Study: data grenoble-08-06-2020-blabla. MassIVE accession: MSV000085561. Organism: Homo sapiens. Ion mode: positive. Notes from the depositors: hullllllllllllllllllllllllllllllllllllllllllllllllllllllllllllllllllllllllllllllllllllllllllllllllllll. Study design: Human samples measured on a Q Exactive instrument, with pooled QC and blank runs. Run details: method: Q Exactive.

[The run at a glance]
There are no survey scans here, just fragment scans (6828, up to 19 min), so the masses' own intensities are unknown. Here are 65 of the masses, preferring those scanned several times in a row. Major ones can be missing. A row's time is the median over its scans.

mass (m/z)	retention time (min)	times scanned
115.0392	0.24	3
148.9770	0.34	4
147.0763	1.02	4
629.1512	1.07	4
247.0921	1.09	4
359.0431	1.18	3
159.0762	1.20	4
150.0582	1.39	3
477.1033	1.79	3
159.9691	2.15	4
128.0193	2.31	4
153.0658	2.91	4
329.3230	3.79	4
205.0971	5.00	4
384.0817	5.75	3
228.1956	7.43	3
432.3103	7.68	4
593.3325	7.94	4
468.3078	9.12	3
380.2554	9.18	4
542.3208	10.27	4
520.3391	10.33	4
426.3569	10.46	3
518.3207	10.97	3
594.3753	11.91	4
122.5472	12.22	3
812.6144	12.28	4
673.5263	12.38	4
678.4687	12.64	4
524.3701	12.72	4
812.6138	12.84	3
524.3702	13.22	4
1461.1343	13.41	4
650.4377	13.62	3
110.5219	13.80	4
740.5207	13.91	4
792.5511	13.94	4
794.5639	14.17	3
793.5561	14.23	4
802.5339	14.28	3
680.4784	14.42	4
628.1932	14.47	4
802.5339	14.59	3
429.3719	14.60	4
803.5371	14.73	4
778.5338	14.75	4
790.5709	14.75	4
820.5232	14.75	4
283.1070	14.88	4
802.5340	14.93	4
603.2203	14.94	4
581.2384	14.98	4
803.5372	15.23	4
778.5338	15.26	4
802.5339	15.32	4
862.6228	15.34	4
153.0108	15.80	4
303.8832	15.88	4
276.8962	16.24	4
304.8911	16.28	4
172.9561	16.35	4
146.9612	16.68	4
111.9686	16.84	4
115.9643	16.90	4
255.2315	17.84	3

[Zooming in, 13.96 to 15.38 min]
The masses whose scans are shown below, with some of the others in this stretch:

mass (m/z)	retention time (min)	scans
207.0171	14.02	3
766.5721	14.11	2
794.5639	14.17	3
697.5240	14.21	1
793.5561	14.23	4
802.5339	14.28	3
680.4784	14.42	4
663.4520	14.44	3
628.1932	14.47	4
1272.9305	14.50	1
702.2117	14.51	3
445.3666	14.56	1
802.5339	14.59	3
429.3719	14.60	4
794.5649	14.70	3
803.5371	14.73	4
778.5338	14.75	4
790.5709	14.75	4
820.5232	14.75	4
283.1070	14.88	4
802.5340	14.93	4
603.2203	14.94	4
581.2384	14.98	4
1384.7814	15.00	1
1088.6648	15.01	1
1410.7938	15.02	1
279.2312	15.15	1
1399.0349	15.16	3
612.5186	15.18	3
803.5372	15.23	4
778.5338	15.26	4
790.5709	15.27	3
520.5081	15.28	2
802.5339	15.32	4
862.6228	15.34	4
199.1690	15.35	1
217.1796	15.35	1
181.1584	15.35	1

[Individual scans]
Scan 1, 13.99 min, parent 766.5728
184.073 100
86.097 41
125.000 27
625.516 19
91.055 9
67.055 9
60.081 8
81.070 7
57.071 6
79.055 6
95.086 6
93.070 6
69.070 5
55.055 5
The ion is C44H81NO7P+. Likely class: Glycerophospholipids.
Annotated peaks:
- 55.055: C4H7+
- 57.071: C4H9+
- 60.081: C3H10N+
- 67.055: C5H7+
- 69.070: C5H9+
- 79.055: C6H7+
- 81.070: C6H9+
- 86.097: C5H12N+
- 91.055: C7H7+
- 93.070: C7H9+
- 95.086: C7H11+
- 125.000: C2H6O4P+
- 184.073: C5H15NO4P+

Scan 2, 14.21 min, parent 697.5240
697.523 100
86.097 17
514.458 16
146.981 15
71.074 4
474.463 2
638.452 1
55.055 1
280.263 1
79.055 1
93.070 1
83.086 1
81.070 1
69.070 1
Lipid SM 32:1;O2 (C37H75N2O6P, [M+Na]+); chains and positions are not fixed.
Annotated peaks:
- 55.055: C4H7+
- 69.070: C5H9+
- 79.055: C6H7+
- 81.070: C6H9+
- 83.086: C6H11+
- 86.097: C5H12N+
- 93.070: C7H9+
- 638.452: C34H66NNaO6P+
- 697.523: C37H75N2NaO6P+ (precursor)

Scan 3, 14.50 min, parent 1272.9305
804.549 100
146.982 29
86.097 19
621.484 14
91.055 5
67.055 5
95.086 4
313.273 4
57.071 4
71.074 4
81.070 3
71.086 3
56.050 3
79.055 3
Low-mass fragments fit 91.055 C7H7+, 86.097 C5H12N+.

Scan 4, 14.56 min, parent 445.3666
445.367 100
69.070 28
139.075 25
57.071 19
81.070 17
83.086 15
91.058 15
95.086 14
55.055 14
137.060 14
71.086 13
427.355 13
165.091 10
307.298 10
The ion is C29H49O3+.
Possible structures for C29H48O3 [M+H]+ (probability):
- CC(=CC(=O)c1c(C)c(O)c(C)c(C)c1O)CCCC(C)CCCC(C)CCCC(C)C, p=6%
- CC(=CCC1=C(C)C(=O)C2(C)OC2(C)C1=O)CCCC(C)CCCC(C)CCCC(C)C, p=3%
- Cc1c(C)c2c(c(C=O)c1O)CCC(C)(CCCC(C)CCCC(C)CCCC(C)C)O2, p=3%
- Cc1cc2c(c(C)c1O)C(=O)CC(C)(CCCC(C)CCCC(C)CCCCC(C)C)O2 (in silico), p=3%
- other, p=85%
Annotated peaks:
- 55.055: C4H7+
- 57.071: C4H9+
- 69.070: C5H9+
- 71.086: C5H11+
- 81.070: C6H9+
- 83.086: C6H11+
- 95.086: C7H11+
- 137.060: C8H9O2+
- 139.075: C8H11O2+
- 165.091: C10H13O2+
- 445.367: C29H49O3+ (precursor)

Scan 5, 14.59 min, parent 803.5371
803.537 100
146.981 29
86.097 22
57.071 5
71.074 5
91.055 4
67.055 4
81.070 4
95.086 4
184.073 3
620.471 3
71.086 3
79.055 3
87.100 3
Likely the lipid PC 36:5 (C44H78NO8P, [M+Na]+). What was isolated is the M+1 isotope of that ion.

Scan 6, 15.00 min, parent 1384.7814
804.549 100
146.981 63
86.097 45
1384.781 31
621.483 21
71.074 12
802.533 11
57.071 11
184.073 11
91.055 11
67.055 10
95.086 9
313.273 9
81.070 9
Low-mass fragments fit 95.086 C7H11+, 91.055 C7H7+, 86.097 C5H12N+, 81.070 C6H9+, 67.055 C5H7+.

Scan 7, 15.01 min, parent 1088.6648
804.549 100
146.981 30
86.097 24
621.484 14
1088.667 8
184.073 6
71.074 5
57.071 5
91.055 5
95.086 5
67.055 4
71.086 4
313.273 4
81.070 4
Low-mass fragments fit 91.055 C7H7+, 86.097 C5H12N+.

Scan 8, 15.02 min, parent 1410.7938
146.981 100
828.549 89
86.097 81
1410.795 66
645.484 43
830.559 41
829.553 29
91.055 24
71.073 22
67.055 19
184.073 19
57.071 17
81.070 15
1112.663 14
Low-mass fragments fit 91.055 C7H7+, 86.097 C5H12N+, 81.070 C6H9+, 67.055 C5H7+.

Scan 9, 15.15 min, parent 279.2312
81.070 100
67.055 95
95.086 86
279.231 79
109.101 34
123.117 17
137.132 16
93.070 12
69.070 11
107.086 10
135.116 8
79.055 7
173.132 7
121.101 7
The ion is C18H31O2+.
Annotated peaks:
- 67.055: C5H7+
- 69.070: C5H9+
- 79.055: C6H7+
- 81.070: C6H9+
- 93.070: C7H9+
- 95.086: C7H11+
- 107.086: C8H11+
- 109.101: C8H13+
- 121.101: C9H13+
- 123.117: C9H15+
- 135.116: C10H15+
- 137.132: C10H17+
- 279.231: C18H31O2+ (precursor)

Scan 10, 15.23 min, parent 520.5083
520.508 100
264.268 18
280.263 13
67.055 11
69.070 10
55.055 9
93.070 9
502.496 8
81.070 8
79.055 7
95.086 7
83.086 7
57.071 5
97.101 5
The ion is C34H66NO2+.
Annotated peaks:
- 55.055: C4H7+
- 57.071: C4H9+
- 67.055: C5H7+
- 69.070: C5H9+
- 79.055: C6H7+
- 81.070: C6H9+
- 83.086: C6H11+
- 93.070: C7H9+
- 95.086: C7H11+
- 97.101: C7H13+
- 264.268: C18H34N+
- 520.508: C34H66NO2+ (precursor)

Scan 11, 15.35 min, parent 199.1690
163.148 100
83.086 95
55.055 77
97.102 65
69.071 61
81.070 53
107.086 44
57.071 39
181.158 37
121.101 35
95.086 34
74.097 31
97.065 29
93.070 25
The ion is C12H23O2+.
Annotated peaks:
- 55.055: C4H7+
- 57.071: C4H9+
- 69.071: C5H9+
- 81.070: C6H9+
- 83.086: C6H11+
- 93.070: C7H9+
- 95.086: C7H11+
- 97.065: C6H9O+
- 97.102: C7H13+
- 107.086: C8H11+
- 121.101: C9H13+
- 163.148: C12H19+
- 181.158: C12H21O+

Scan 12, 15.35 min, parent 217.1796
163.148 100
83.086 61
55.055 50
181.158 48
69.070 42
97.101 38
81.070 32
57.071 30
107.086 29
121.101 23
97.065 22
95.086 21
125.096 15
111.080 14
Likely formula C12H24O3 ([M+H]+, ion C12H25O3+). Likely class: Fatty Acyls.
Annotated peaks:
- 55.055: C4H7+
- 57.071: C4H9+
- 69.070: C5H9+
- 81.070: C6H9+
- 83.086: C6H11+
- 95.086: C7H11+
- 97.065: C6H9O+
- 97.101: C7H13+
- 107.086: C8H11+
- 111.080: C7H11O+
- 121.101: C9H13+
- 163.148: C12H19+
- 181.158: C12H21O+

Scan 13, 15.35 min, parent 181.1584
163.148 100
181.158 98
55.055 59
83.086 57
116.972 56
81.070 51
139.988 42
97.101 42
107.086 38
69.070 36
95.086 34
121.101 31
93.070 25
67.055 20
Elutes with scan 12, and the two masses fit one molecule, C12H24O3, as [M+H]+ there and [M+H-2H2O]+ here. So this ion is probably C12H21O+.
Annotated peaks:
- 55.055: C4H7+
- 67.055: C5H7+
- 69.070: C5H9+
- 81.070: C6H9+
- 83.086: C6H11+
- 93.070: C7H9+
- 95.086: C7H11+
- 97.101: C7H13+
- 107.086: C8H11+
- 121.101: C9H13+
- 163.148: C12H19+
- 181.158: C12H21O+ (precursor)

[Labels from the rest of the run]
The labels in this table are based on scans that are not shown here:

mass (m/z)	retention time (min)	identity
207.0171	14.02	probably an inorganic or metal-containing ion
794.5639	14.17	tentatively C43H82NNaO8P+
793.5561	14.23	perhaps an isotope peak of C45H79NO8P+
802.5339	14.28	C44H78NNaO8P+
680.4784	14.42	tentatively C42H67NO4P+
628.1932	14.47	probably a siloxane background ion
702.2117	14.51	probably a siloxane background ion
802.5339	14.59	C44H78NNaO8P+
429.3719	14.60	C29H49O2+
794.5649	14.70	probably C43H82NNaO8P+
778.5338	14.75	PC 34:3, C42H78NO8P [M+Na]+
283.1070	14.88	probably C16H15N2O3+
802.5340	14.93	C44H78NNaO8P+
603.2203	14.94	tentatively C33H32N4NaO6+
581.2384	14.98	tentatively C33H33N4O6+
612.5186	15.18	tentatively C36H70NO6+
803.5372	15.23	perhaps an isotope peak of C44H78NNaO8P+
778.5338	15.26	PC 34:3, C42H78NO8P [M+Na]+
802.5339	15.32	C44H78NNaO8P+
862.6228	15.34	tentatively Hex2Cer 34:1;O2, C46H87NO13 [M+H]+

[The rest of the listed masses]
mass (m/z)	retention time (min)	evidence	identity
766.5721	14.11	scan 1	C44H81NO7P+
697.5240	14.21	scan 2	SM 32:1;O2, C37H75N2O6P [M+Na]+
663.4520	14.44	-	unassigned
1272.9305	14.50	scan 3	unassigned
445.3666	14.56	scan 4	C29H49O3+
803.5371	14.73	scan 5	perhaps an isotope peak of C44H78NNaO8P+
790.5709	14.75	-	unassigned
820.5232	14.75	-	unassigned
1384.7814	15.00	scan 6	unassigned
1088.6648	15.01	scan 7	unassigned
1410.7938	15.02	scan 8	unassigned
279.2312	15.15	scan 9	C18H31O2+
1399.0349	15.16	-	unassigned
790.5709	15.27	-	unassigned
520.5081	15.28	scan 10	C34H66NO2+
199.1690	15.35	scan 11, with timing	probably [M+H-H2O]+ of the molecule that gives 217.1796 (C12H24O3)
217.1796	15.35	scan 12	probably C12H24O3 [M+H]+
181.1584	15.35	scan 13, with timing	probably [M+H-2H2O]+ of the molecule that gives 217.1796 (C12H24O3)

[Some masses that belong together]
- At 15.35 min, 3 masses probably come from one molecule, C12H24O3: 217.1796 [M+H]+, 199.1690 [M+H-H2O]+ and 181.1584 [M+H-2H2O]+.